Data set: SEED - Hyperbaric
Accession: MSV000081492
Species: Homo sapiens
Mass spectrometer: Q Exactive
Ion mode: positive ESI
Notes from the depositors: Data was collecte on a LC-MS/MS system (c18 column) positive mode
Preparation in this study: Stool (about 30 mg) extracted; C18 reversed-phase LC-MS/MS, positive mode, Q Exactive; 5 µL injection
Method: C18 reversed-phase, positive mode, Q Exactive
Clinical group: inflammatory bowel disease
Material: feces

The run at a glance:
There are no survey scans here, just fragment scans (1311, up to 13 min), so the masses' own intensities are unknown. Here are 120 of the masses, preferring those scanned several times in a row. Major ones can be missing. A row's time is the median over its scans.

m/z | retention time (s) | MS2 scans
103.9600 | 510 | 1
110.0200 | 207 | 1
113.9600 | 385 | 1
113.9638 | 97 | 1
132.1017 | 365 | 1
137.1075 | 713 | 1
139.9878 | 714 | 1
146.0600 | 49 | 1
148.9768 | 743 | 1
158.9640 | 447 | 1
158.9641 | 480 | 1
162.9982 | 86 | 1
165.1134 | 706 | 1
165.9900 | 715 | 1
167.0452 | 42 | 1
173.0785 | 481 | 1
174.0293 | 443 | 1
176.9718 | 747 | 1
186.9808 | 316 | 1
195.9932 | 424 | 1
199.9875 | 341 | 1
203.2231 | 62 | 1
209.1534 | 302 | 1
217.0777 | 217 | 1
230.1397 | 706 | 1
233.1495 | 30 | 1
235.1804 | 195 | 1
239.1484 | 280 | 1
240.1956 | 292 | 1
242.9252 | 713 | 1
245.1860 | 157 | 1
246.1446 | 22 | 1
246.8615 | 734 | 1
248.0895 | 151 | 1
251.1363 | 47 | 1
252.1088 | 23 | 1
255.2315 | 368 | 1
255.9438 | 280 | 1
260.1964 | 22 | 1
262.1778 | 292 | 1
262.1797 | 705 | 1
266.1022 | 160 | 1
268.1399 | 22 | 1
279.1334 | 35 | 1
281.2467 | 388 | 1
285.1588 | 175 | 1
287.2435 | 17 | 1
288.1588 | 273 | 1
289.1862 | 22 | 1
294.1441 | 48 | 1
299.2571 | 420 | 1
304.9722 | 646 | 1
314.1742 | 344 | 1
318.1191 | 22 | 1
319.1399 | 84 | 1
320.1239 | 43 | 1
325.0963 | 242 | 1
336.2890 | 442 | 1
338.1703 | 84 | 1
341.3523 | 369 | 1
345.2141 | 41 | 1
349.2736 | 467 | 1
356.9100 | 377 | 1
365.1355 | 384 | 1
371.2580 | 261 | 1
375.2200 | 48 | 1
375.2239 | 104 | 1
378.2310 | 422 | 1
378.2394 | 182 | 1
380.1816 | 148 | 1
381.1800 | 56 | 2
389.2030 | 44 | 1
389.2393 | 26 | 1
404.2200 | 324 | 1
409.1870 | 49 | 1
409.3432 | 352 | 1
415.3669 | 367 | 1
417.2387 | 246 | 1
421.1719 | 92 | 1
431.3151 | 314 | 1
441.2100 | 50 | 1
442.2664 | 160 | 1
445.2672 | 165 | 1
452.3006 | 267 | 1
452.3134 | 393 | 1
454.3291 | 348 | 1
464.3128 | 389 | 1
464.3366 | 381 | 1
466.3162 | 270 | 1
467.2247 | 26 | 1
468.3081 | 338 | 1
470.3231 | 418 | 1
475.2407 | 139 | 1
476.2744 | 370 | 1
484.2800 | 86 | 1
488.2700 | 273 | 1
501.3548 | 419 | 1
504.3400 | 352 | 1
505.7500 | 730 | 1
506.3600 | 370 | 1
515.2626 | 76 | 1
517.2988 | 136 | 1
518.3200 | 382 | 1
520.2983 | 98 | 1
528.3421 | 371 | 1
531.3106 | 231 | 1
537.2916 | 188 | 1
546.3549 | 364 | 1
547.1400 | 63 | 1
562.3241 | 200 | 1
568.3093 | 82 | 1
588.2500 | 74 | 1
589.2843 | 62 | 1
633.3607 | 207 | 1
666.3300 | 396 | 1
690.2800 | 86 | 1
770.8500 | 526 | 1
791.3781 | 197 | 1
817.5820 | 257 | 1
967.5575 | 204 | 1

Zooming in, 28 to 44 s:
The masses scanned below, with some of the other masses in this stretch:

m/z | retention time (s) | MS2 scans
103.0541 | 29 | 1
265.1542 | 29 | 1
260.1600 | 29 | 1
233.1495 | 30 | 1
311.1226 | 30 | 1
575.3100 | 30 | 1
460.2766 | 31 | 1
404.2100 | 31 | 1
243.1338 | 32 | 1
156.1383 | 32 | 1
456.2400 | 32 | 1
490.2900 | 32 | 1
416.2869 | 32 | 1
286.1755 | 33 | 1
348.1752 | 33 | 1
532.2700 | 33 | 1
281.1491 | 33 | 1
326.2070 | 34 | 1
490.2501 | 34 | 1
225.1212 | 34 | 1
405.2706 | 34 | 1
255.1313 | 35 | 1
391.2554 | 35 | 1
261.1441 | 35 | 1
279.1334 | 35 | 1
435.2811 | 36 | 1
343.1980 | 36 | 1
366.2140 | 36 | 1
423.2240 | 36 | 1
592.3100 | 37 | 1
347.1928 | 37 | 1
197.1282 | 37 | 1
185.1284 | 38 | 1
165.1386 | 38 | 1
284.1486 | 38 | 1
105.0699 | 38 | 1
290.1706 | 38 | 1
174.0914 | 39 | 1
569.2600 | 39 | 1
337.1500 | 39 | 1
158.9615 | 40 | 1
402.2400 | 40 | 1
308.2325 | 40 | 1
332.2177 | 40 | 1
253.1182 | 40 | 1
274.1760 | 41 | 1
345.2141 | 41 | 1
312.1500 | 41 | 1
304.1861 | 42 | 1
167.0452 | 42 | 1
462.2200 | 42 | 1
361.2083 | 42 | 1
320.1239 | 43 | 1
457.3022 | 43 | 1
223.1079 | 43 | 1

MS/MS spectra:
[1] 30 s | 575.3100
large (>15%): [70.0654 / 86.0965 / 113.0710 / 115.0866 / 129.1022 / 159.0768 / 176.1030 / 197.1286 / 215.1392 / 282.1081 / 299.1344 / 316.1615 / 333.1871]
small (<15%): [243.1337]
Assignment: Low-mass fragments fit 159.0768 C6H11N2O3+, 129.1022 C6H13N2O+, 115.0866 C5H11N2O+, 113.0710 C5H9N2O+, 86.0965 C5H12N+, 70.0654 C4H8N+. Commonly read as 86.0965 (leucine or isoleucine immonium), 70.0654 (proline immonium), though other structures fit.

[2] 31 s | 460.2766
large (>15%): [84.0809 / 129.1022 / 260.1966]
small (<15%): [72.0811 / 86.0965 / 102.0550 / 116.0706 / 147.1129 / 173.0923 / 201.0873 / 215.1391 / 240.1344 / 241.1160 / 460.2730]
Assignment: C20H38N5O7+; most likely C20H37N5O7 as [M+H]+. No structure assigned. Estimated probability 0.97. Likely class: Polypeptides.
Annotated peaks: 72.0811 C4H10N+; 84.0809 C5H10N+; 86.0965 C5H12N+; 102.0550 C4H8NO2+; 116.0706 C5H10NO2+; 129.1022 C6H13N2O+; 147.1129 C6H15N2O2+; 173.0923 C7H13N2O3+; 201.0873 C8H13N2O4+; 215.1391 C10H19N2O3+; 240.1344 C11H18N3O3+; 260.1966 C12H26N3O3+; 460.2730 C20H38N5O7+ precursor
Chance of each structure for C20H37N5O7 [M+H]+: CC(C)CC(NC(=O)C(CCCCN)NC(=O)C(CCC(=O)O)NC(=O)C(C)N)C(=O)O (in silico), p=13%; CCC(C)C(NC(=O)C(CCCCN)NC(=O)C(CCC(=O)O)NC(=O)C(C)N)C(=O)O (in silico), p=3%; none of these, p=84%

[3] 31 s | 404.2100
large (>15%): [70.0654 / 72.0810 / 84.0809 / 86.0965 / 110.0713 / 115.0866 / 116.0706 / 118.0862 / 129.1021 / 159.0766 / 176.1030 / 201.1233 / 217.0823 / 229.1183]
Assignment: Low-mass fragments fit 159.0766 C6H11N2O3+, 129.1021 C6H13N2O+, 118.0862 C5H12NO2+, 116.0706 C5H10NO2+, 115.0866 C5H11N2O+, 110.0713 C5H8N3+, 86.0965 C5H12N+, 84.0809 C5H10N+, 72.0810 C4H10N+, 70.0654 C4H8N+. Commonly read as 110.0713 (histidine immonium), 86.0965 (leucine or isoleucine immonium), 84.0809 (lysine or pipecolate immonium), though other structures fit.

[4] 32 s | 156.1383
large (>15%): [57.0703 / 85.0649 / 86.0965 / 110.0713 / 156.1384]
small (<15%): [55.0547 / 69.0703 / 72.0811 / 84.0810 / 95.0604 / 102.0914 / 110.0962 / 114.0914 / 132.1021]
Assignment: Composition C9H18NO+; not identified further. Estimated probability 1.00.
Annotated peaks: 55.0547 C4H7+ (loss of C5H11NO); 57.0703 C4H9+ (loss of C5H9NO); 69.0703 C5H9+ (loss of C4H9NO); 72.0811 C4H10N+ (loss of C5H8O); 84.0810 C5H10N+ (loss of C4H8O); 85.0649 C5H9O+ (loss of C4H9N); 86.0965 C5H12N+ (loss of C4H6O); 102.0914 C5H12NO+ (loss of C4H6); 110.0962 C7H12N+ (loss of C2H6O); 114.0914 C6H12NO+ (loss of C3H6); 156.1384 C9H18NO+ precursor

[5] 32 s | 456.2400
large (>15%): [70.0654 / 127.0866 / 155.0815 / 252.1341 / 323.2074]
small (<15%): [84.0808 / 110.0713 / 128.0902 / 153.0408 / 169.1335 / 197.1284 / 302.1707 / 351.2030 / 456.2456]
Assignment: Low-mass fragments fit 169.1335 C9H17N2O+, 155.0815 C7H11N2O2+, 127.0866 C6H11N2O+, 70.0654 C4H8N+. Commonly read as 70.0654 (proline immonium), though other structures fit.

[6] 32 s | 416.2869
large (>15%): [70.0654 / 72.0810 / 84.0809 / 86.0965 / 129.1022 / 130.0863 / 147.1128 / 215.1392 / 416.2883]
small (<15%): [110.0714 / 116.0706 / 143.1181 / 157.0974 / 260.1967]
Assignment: C19H38N5O5+; most likely C19H37N5O5 as [M+H]+. No structure assigned. Estimated probability 0.97. Likely class: Polypeptides.
Annotated peaks: 70.0654 C4H8N+; 72.0810 C4H10N+; 84.0809 C5H10N+; 86.0965 C5H12N+; 110.0714 C5H8N3+; 116.0706 C5H10NO2+; 129.1022 C6H13N2O+; 130.0863 C6H12NO2+; 143.1181 C7H15N2O+; 147.1128 C6H15N2O2+; 157.0974 C7H13N2O2+; 215.1392 C10H19N2O3+; 260.1967 C12H26N3O3+ (loss of C7H12N2O2); 416.2883 C19H38N5O5+ precursor

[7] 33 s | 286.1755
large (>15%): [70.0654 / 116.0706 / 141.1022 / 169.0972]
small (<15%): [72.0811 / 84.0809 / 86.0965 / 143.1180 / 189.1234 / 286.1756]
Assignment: Level 3: related to the [M+H]+ ion of Pro-ile, CCC(C)C(NC(=O)C1CCCN1)C(=O)O, with +C2H3NO (+57.0215 Da). Ion C13H24N3O4+, neutral C13H23N3O4. The formula is firmer than the structure.
Annotated peaks: 70.0654 C4H8N+; 72.0811 C4H10N+; 84.0809 C5H10N+; 86.0965 C5H12N+; 116.0706 C5H10NO2+ (loss of C8H14N2O2); 141.1022 C7H13N2O+ (loss of C6H11NO3); 143.1180 C7H15N2O+ (loss of C6H9NO3); 189.1234 C8H17N2O3+ (loss of C5H7NO); 286.1756 C13H24N3O4+ precursor

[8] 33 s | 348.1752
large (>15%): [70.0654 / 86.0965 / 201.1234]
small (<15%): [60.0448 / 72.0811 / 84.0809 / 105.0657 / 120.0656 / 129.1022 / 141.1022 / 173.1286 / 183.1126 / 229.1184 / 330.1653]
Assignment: C14H26N3O7+; most likely C14H25N3O7 as [M+H]+. No structure assigned. Estimated probability 0.97.
Annotated peaks: 60.0448 C2H6NO+; 70.0654 C4H8N+; 72.0811 C4H10N+; 84.0809 C5H10N+; 86.0965 C5H12N+; 105.0657 C3H9N2O2+; 120.0656 C4H10NO3+; 129.1022 C6H13N2O+; 141.1022 C7H13N2O+; 173.1286 C8H17N2O2+ (loss of C6H9NO5); 183.1126 C9H15N2O2+ (loss of C5H11NO5); 201.1234 C9H17N2O3+ (loss of C5H9NO4); 229.1184 C10H17N2O4+ (loss of C4H9NO3); 330.1653 C14H24N3O6+ (loss of H2O)
Chance of each structure for C14H25N3O7 [M+H]+: Asp-Leu-Thr, CC(C)CC(NC(=O)C(N)CC(=O)O)C(=O)NC(C(=O)O)C(C)O, p=13%; Asp-Ile-Thr, CCC(C)C(NC(=O)C(N)CC(=O)O)C(=O)NC(C(=O)O)C(C)O, p=7%; none of these, p=80%

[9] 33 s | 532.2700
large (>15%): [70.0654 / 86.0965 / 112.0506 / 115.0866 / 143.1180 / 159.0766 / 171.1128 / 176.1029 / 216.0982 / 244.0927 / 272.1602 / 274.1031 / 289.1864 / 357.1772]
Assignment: Low-mass fragments fit 171.1128 C8H15N2O2+, 159.0766 C6H11N2O3+, 143.1180 C7H15N2O+, 115.0866 C5H11N2O+, 112.0506 C4H6N3O+, 86.0965 C5H12N+, 70.0654 C4H8N+. Commonly read as 86.0965 (leucine or isoleucine immonium), 70.0654 (proline immonium), though other structures fit.

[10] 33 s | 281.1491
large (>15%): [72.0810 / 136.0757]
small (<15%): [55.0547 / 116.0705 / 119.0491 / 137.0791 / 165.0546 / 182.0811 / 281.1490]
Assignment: Tentatively Val-Tyr, CC(C)C(N)C(=O)NC(Cc1ccc(O)cc1)C(=O)O or a related isomer (C14H20N2O4, [M+H]+). Estimated probability 0.69. Likely class: Carboxylic acids and derivatives.
Annotated peaks: 55.0547 C4H7+; 72.0810 C4H10N+; 116.0705 C5H10NO2+ (loss of C9H11NO2); 119.0491 C8H7O+ (loss of C6H14N2O3); 136.0757 C8H10NO+ (loss of C6H11NO3); 165.0546 C9H9O3+ (loss of C5H12N2O); 182.0811 C9H12NO3+ (loss of C5H9NO); 281.1490 C14H21N2O4+ precursor
Chance of each structure for C14H20N2O4 [M+H]+: Val-Tyr, CC(C)C(N)C(=O)NC(Cc1ccc(O)cc1)C(=O)O, p=22%; Tyrosyl-Valine, CC(C)C(NC(=O)C(N)Cc1ccc(O)cc1)C(=O)O, p=5%; none of these, p=73%

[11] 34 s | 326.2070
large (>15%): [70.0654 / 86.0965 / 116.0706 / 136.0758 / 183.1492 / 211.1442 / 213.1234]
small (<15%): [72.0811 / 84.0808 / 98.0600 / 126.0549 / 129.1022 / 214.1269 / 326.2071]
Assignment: Tentatively Ile-Pro-Pro, CCC(C)C(N)C(=O)N1CCCC1C(=O)N1CCCC1C(=O)O or a related isomer (C16H27N3O4, [M+H]+). Estimated probability 0.56.
Annotated peaks: 70.0654 C4H8N+; 72.0811 C4H10N+; 84.0808 C5H10N+; 86.0965 C5H12N+; 98.0600 C5H8NO+; 116.0706 C5H10NO2+; 126.0549 C6H8NO2+; 129.1022 C6H13N2O+ (loss of C10H15NO3); 136.0758 C8H10NO+ (loss of C8H18N2O3); 183.1492 C10H19N2O+ (loss of C6H9NO3); 211.1442 C11H19N2O2+ (loss of C5H9NO2); 213.1234 C10H17N2O3+ (loss of C6H11NO); 326.2071 C16H28N3O4+ precursor

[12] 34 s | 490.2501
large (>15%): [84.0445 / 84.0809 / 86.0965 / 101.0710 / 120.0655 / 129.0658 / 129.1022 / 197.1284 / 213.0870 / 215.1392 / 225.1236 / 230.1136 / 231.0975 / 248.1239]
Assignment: C20H36N5O9+; most likely C20H35N5O9 as [M+H]+. No structure assigned. Estimated probability 0.92.
Annotated peaks: 84.0445 C4H6NO+; 84.0809 C5H10N+; 86.0965 C5H12N+; 101.0710 C4H9N2O+; 120.0655 C4H10NO3+; 129.0658 C5H9N2O2+; 129.1022 C6H13N2O+; 197.1284 C10H17N2O2+; 213.0870 C9H13N2O4+; 215.1392 C10H19N2O3+; 225.1236 C11H17N2O3+; 230.1136 C9H16N3O4+; 231.0975 C9H15N2O5+; 248.1239 C9H18N3O5+

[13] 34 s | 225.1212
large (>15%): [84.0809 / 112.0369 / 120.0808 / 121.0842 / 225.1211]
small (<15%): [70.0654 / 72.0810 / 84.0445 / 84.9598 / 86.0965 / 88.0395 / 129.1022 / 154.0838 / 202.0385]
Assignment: C9H18N2NaO3+; most likely C9H18N2O3 as [M+Na]+. No structure assigned. Estimated probability 0.79. Likely class: Carboxylic acids and derivatives. A better scan would help confirm this.
Annotated peaks: 70.0654 C4H8N+ (loss of C5H10NNaO3); 72.0810 C4H10N+ (loss of C5H8NNaO3); 84.0445 C4H6NO+ (loss of C5H12NNaO2); 84.0809 C5H10N+ (loss of C4H8NNaO3); 86.0965 C5H12N+ (loss of C4H6NNaO3); 88.0395 C3H6NO2+ (loss of C6H12NNaO); 112.0369 C3H7NNaO2+ (loss of C6H11NO); 120.0808 C8H10N+; 129.1022 C6H13N2O+ (loss of C3H5NaO2); 154.0838 C6H13NNaO2+ (loss of C3H5NO); 225.1211 C9H18N2NaO3+ precursor
Chance of each structure for C9H18N2O3 [M+Na]+: Ala-Leu, CC(C)CC(NC(=O)C(C)N)C(=O)O, p=19%; Leu-ala, CC(C)CC(N)C(=O)NC(C)C(=O)O, p=9%; Ala-Ile, CCC(C)C(NC(=O)C(C)N)C(=O)O, p=8%; H-ile-ala-oh, CCC(C)C(N)C(=O)NC(C)C(=O)O, p=6%; none of these, p=58%

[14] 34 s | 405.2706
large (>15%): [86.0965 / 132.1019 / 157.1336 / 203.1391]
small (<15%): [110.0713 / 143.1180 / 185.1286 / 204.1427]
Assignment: Appears at about the same time as scan 13, and the two masses fit one molecule, C9H18N2O3, as [M+Na]+ there and [2M+H]+ here. The ion is then C18H37N4O6+.
Annotated peaks: 86.0965 C5H12N+; 110.0713 C5H8N3+; 132.1019 C6H14NO2+; 143.1180 C7H15N2O+; 157.1336 C8H17N2O+; 185.1286 C9H17N2O2+; 203.1391 C9H19N2O3+

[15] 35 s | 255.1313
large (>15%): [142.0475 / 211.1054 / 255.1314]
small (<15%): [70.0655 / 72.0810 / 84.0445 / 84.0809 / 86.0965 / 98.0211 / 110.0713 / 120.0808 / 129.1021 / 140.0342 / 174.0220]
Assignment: C10H20N2NaO4+; most likely C10H20N2O4 as [M+Na]+. No structure assigned. Estimated probability 0.96. Likely class: Carboxylic acids and derivatives.
Annotated peaks: 70.0655 C4H8N+ (loss of C6H12NNaO4); 72.0810 C4H10N+ (loss of C6H10NNaO4); 84.0445 C4H6NO+ (loss of C6H14NNaO3); 84.0809 C5H10N+ (loss of C5H10NNaO4); 86.0965 C5H12N+ (loss of C5H8NNaO4); 98.0211 C2H5NNaO2+ (loss of C8H15NO2); 120.0808 C8H10N+; 129.1021 C6H13N2O+ (loss of C4H7NaO3); 140.0342 C6H6NO3+; 142.0475 C4H9NNaO3+ (loss of C6H11NO); 211.1054 C8H16N2NaO3+ (loss of C2H4O); 255.1314 C10H20N2NaO4+ precursor
Chance of each structure for C10H20N2O4 [M+Na]+: Thr-Ile, CCC(C)C(NC(=O)C(N)C(C)O)C(=O)O, p=20%; Threonylleucine, CC(C)CC(NC(=O)C(N)C(C)O)C(=O)O, p=10%; Ile-Thr, CCC(C)C(N)C(=O)NC(C(=O)O)C(C)O, p=4%; none of these, p=66%

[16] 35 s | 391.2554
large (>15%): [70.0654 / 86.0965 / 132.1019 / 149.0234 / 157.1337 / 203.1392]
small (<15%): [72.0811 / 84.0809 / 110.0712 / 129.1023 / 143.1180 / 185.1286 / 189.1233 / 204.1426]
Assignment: Tentative formulas, best first: C17H35N4O6+, score 0.66. The first would be C17H34N4O6 as [M+H]+. Under C17H35N4O6+: peaks explained: 203.1392 C9H19N2O3+, 189.1233 C8H17N2O3+, 185.1286 C9H17N2O2+, 157.1337 C8H17N2O+, 149.0234 C8H5O3+, 143.1180 C7H15N2O+, 132.1019 C6H14NO2+, 129.1023 C6H13N2O+, 110.0712 C5H8N3+, 86.0965 C5H12N+, 84.0809 C5H10N+, 72.0811 C4H10N+, 70.0654 C4H8N+.

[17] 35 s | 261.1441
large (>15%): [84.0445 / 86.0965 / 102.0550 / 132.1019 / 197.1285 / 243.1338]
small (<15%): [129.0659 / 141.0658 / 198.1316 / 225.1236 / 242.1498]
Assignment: C11H21N2O5+; most likely C11H20N2O5 as [M+H]+. No structure assigned. Estimated probability 0.99.
Annotated peaks: 84.0445 C4H6NO+ (loss of C7H15NO4); 86.0965 C5H12N+ (loss of C6H9NO5); 102.0550 C4H8NO2+ (loss of C7H13NO3); 129.0659 C5H9N2O2+ (loss of C6H12O3); 132.1019 C6H14NO2+ (loss of C5H7NO3); 141.0658 C6H9N2O2+ (loss of C5H12O3); 197.1285 C10H17N2O2+ (loss of CH2O2 + H2O); 225.1236 C11H17N2O3+ (loss of 2 H2O); 243.1338 C11H19N2O4+ (loss of H2O)
Chance of each structure for C11H20N2O5 [M+H]+: glutamylisoleucine, CCC(C)C(NC(=O)C(N)CCC(=O)O)C(=O)O, p=43%; Glu-Leu, CC(C)CC(NC(=O)C(N)CCC(=O)O)C(=O)O, p=3%; gamma-Glu-Ile, CCC(C)C(NC(=O)CCC(N)C(=O)O)C(=O)O, p=3%; none of these, p=51%

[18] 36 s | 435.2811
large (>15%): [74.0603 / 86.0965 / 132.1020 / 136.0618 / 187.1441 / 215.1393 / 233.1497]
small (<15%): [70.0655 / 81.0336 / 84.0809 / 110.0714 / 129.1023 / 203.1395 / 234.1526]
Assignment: Tentative formulas, best first: C19H39N4O7+, score 0.36. Low-mass fragments fit 136.0618 C5H6N5+, 132.1020 C6H14NO2+, 129.1023 C6H13N2O+, 110.0714 C5H8N3+, 86.0965 C5H12N+, 84.0809 C5H10N+, 81.0336 C5H5O+, 74.0603 C3H8NO+, 70.0655 C4H8N+. Commonly read as 136.0618 (protonated adenine), 86.0965 (leucine or isoleucine immonium), though other structures fit.

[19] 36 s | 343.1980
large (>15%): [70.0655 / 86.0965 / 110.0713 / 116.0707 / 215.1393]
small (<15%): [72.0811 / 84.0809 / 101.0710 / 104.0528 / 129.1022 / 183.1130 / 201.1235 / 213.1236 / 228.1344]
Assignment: C15H27N4O5+; most likely C15H26N4O5 as [M+H]+. No structure assigned. Estimated probability 0.97.
Annotated peaks: 70.0655 C4H8N+; 72.0811 C4H10N+; 84.0809 C5H10N+; 86.0965 C5H12N+; 101.0710 C4H9N2O+; 110.0713 C5H8N3+; 116.0707 C5H10NO2+; 129.1022 C6H13N2O+; 183.1130 C9H15N2O2+ (loss of C6H12N2O3); 201.1235 C9H17N2O3+ (loss of C6H10N2O2); 213.1236 C10H17N2O3+ (loss of C5H10N2O2); 215.1393 C10H19N2O3+ (loss of C5H8N2O2); 228.1344 C10H18N3O3+ (loss of C5H9NO2)

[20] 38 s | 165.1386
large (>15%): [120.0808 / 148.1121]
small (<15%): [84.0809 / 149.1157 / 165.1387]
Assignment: Composition C10H17N2+; not identified further. Estimated probability 1.00.
Annotated peaks: 84.0809 C5H10N+ (loss of C5H7N); 120.0808 C8H10N+ (loss of C2H7N); 148.1121 C10H14N+ (loss of NH3); 165.1387 C10H17N2+ precursor

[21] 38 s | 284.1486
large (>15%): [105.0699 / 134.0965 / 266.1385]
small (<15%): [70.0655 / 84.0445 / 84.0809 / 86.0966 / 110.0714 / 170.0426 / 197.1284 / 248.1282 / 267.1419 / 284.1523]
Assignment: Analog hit: a known compound | OCC(O)C(O)C(O)C(CO)NCCc1ccccc1 | [M+H]+ | delta -2.0157 | -H2. Likely C14H21NO5, observed as [M+H]+. The scaffold is a hypothesis.
Annotated peaks: 105.0699 C8H9+ (loss of C6H13NO5); 134.0965 C9H12N+ (loss of C5H10O5); 248.1282 C14H18NO3+ (loss of 2 H2O); 266.1385 C14H20NO4+ (loss of H2O); 284.1523 C14H22NO5+ precursor

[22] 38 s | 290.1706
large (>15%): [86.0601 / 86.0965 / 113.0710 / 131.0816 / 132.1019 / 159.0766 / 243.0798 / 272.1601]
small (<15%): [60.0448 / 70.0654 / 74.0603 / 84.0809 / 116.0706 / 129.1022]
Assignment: C12H24N3O5+; most likely C12H23N3O5 as [M+H]+. No structure assigned. Estimated probability 0.97. Likely class: Carboxylic acids and derivatives.
Annotated peaks: 60.0448 C2H6NO+; 70.0654 C4H8N+; 74.0603 C3H8NO+; 84.0809 C5H10N+; 86.0601 C4H8NO+; 86.0965 C5H12N+; 113.0710 C5H9N2O+ (loss of C7H15NO4); 116.0706 C5H10NO2+ (loss of C7H14N2O3); 129.1022 C6H13N2O+ (loss of C6H11NO4); 131.0816 C5H11N2O2+ (loss of C7H13NO3); 132.1019 C6H14NO2+ (loss of C6H10N2O3); 159.0766 C6H11N2O3+ (loss of C6H13NO2); 272.1601 C12H22N3O4+ (loss of H2O)
Chance of each structure for C12H23N3O5 [M+H]+: Gly-Thr-Leu, CC(C)CC(NC(=O)C(NC(=O)CN)C(C)O)C(=O)O, p=15%; Gly-Thr-Ile, CCC(C)C(NC(=O)C(NC(=O)CN)C(C)O)C(=O)O, p=3%; none of these, p=82%

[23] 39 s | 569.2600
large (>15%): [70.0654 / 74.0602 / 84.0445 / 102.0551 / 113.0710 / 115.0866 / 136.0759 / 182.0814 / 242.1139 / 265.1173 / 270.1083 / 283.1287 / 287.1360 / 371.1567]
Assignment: C24H37N6O10+; most likely C24H36N6O10 as [M+H]+. No structure assigned. Estimated probability 0.94.
Annotated peaks: 70.0654 C4H8N+; 74.0602 C3H8NO+; 84.0445 C4H6NO+; 102.0551 C4H8NO2+; 113.0710 C5H9N2O+; 115.0866 C5H11N2O+; 136.0759 C8H10NO+; 182.0814 C9H12NO3+; 242.1139 C10H16N3O4+; 270.1083 C11H16N3O5+; 283.1287 C13H19N2O5+; 287.1360 C11H19N4O5+; 371.1567 C15H23N4O7+ (loss of C9H14N2O3)
Chance of each structure for C24H36N6O10 [M+H]+: CC(O)C(NC(=O)C(CCC(=O)O)NC(=O)C(N)CCCNC(N)=O)C(=O)NC(Cc1ccc(O)cc1)C(=O)O (in silico), p=21%; none of these, p=79%

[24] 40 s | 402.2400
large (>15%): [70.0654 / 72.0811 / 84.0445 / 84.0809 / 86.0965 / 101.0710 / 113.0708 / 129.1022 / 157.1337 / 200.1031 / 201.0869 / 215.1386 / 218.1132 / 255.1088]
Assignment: Low-mass fragments fit 157.1337 C8H17N2O+, 129.1022 C6H13N2O+, 113.0708 C5H9N2O+, 101.0710 C4H9N2O+, 86.0965 C5H12N+, 84.0809 C5H10N+, 84.0445 C4H6NO+, 72.0811 C4H10N+, 70.0654 C4H8N+. Commonly read as 86.0965 (leucine or isoleucine immonium), 84.0809 (lysine or pipecolate immonium), 84.0445 (glutamate or glutamine fragment), though other structures fit.

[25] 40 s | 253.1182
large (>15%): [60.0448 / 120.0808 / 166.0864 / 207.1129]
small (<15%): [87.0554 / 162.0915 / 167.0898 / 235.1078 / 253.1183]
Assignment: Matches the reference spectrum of Ser-phe. Formula C12H16N2O4, ion [M+H]+, structure NC(CO)C(=O)NC(Cc1ccccc1)C(=O)O. No standard was run, so an isomer is possible.
Annotated peaks: 60.0448 C2H6NO+ (loss of C10H11NO3); 87.0554 C3H7N2O+ (loss of C9H10O3); 120.0808 C8H10N+ phenylalanine immonium; 162.0915 C10H12NO+ (loss of C2H5NO3); 166.0864 C9H12NO2+ from *NC(Cc1ccccc1)C(=O)O; 207.1129 C11H15N2O2+ (loss of CH2O2); 235.1078 C12H15N2O3+ (loss of H2O); 253.1183 C12H17N2O4+ precursor

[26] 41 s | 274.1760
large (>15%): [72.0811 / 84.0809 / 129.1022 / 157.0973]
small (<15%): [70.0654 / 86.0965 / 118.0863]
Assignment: C12H24N3O4+; most likely C12H23N3O4 as [M+H]+. No structure assigned. Estimated probability 0.97.
Annotated peaks: 70.0654 C4H8N+; 72.0811 C4H10N+; 84.0809 C5H10N+ (loss of C7H14N2O4); 86.0965 C5H12N+ (loss of C7H12N2O4); 118.0863 C5H12NO2+ (loss of C7H12N2O2); 129.1022 C6H13N2O+ (loss of C6H11NO3); 157.0973 C7H13N2O2+ (loss of C5H11NO2)
Chance of each structure for C12H23N3O4 [M+H]+: Gly-Val-Val, CC(C)C(NC(=O)C(NC(=O)CN)C(C)C)C(=O)O, p=45%; Val-Gly-Val, CC(C)C(N)C(=O)NCC(=O)NC(C(=O)O)C(C)C, p=5%; none of these, p=50%

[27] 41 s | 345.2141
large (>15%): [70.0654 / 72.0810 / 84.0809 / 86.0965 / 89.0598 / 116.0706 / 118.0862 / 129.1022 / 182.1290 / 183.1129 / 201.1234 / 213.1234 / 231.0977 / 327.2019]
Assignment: C15H29N4O5+; most likely C15H28N4O5 as [M+H]+. No structure assigned. Estimated probability 0.95.
Annotated peaks: 70.0654 C4H8N+; 72.0810 C4H10N+; 84.0809 C5H10N+; 86.0965 C5H12N+; 89.0598 C4H9O2+; 116.0706 C5H10NO2+; 118.0862 C5H12NO2+; 129.1022 C6H13N2O+; 182.1290 C9H16N3O+ (loss of C6H13NO4); 183.1129 C9H15N2O2+ (loss of C6H14N2O3); 201.1234 C9H17N2O3+ (loss of C6H12N2O2); 213.1234 C10H17N2O3+ (loss of C5H12N2O2); 231.0977 C9H15N2O5+ (loss of C6H14N2); 327.2019 C15H27N4O4+ (loss of H2O)
Chance of each structure for C15H28N4O5 [M+H]+: Gln-Val-Val, CC(C)C(NC(=O)C(NC(=O)C(N)CCC(N)=O)C(C)C)C(=O)O, p=23%; none of these, p=77%

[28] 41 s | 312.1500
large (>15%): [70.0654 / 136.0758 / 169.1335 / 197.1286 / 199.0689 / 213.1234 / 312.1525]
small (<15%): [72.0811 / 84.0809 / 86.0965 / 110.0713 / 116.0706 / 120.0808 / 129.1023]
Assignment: Low-mass fragments fit 169.1335 C9H17N2O+, 129.1023 C6H13N2O+, 120.0808 C8H10N+, 110.0713 C5H8N3+, 86.0965 C5H12N+, 84.0809 C5H10N+, 72.0811 C4H10N+, 70.0654 C4H8N+. Commonly read as 70.0654 (proline immonium), though other structures fit.

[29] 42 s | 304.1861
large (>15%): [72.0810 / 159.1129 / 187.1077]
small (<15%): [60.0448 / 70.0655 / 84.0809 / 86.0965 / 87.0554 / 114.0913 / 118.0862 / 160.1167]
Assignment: Tentatively Ser-Val-Val, CC(C)C(NC(=O)C(NC(=O)C(N)CO)C(C)C)C(=O)O or a related isomer (C13H25N3O5, [M+H]+). Estimated probability 0.65.
Annotated peaks: 60.0448 C2H6NO+; 70.0655 C4H8N+; 72.0810 C4H10N+; 84.0809 C5H10N+; 86.0965 C5H12N+; 87.0554 C3H7N2O+; 114.0913 C6H12NO+ (loss of C7H14N2O4); 118.0862 C5H12NO2+ (loss of C8H14N2O3); 159.1129 C7H15N2O2+ (loss of C6H11NO3); 187.1077 C8H15N2O3+ (loss of C5H11NO2)

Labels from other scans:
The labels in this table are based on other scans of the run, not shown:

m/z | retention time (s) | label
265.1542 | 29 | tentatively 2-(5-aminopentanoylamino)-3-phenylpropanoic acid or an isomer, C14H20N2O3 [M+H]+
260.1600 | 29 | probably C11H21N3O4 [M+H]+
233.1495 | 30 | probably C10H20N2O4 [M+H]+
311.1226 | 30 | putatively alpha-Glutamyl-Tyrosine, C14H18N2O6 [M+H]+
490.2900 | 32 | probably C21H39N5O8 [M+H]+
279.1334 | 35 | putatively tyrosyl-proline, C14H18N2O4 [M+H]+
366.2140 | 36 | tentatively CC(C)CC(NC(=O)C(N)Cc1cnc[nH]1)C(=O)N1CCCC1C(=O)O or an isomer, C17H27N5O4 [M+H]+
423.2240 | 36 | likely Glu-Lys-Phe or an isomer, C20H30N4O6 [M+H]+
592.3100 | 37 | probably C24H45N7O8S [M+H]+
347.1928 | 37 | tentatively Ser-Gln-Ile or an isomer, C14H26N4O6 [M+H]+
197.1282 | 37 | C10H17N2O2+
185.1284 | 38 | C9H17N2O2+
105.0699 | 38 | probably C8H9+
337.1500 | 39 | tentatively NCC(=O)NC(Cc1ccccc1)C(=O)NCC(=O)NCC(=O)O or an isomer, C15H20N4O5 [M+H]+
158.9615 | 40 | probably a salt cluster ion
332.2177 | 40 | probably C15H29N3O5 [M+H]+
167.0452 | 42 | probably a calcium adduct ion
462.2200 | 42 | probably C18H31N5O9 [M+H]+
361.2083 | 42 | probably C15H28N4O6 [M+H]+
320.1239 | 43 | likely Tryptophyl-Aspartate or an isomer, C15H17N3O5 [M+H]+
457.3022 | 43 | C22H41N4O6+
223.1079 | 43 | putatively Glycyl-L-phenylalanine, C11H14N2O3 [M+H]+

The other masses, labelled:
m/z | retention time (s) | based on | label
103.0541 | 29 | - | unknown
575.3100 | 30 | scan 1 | unknown
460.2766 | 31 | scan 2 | probably C20H37N5O7 [M+H]+
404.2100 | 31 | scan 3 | unknown
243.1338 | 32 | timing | probably [M+H-H2O]+ of the molecule that gives 261.1441 (C11H20N2O5)
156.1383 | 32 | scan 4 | C9H18NO+
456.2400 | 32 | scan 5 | unknown
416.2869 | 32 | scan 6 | probably C19H37N5O5 [M+H]+
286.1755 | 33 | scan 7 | probably C13H23N3O4 [M+H]+
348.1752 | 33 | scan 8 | probably C14H25N3O7 [M+H]+
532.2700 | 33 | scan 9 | unknown
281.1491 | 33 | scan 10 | tentatively Val-Tyr or an isomer, C14H20N2O4 [M+H]+
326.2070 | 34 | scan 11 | tentatively Ile-Pro-Pro or an isomer, C16H27N3O4 [M+H]+
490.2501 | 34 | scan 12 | probably C20H35N5O9 [M+H]+
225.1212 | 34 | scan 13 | probably C9H18N2O3 [M+Na]+
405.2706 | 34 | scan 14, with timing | probably [2M+H]+ of the molecule that gives 225.1212 (C9H18N2O3)
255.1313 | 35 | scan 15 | probably C10H20N2O4 [M+Na]+
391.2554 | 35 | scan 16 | unknown
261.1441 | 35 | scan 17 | probably C11H20N2O5 [M+H]+
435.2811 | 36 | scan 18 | unknown
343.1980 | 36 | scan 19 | probably C15H26N4O5 [M+H]+
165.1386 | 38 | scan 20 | C10H17N2+
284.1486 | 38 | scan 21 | probably C14H21NO5 [M+H]+
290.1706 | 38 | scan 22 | probably C12H23N3O5 [M+H]+
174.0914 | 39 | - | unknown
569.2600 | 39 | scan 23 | probably C24H36N6O10 [M+H]+
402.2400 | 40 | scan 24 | unknown
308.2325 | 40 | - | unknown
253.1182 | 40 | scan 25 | putatively Ser-phe, C12H16N2O4 [M+H]+
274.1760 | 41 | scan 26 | probably C12H23N3O4 [M+H]+
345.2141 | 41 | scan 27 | probably C15H28N4O5 [M+H]+
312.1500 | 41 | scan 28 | unknown
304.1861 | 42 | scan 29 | tentatively Ser-Val-Val or an isomer, C13H25N3O5 [M+H]+

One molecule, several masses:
- At 34 s, 2 masses probably come from one molecule, C9H18N2O3: 225.1212 [M+Na]+ and 405.2706 [2M+H]+.
- At 35 s, 2 masses probably come from one molecule, C11H20N2O5: 261.1441 [M+H]+ and 243.1338 [M+H-H2O]+.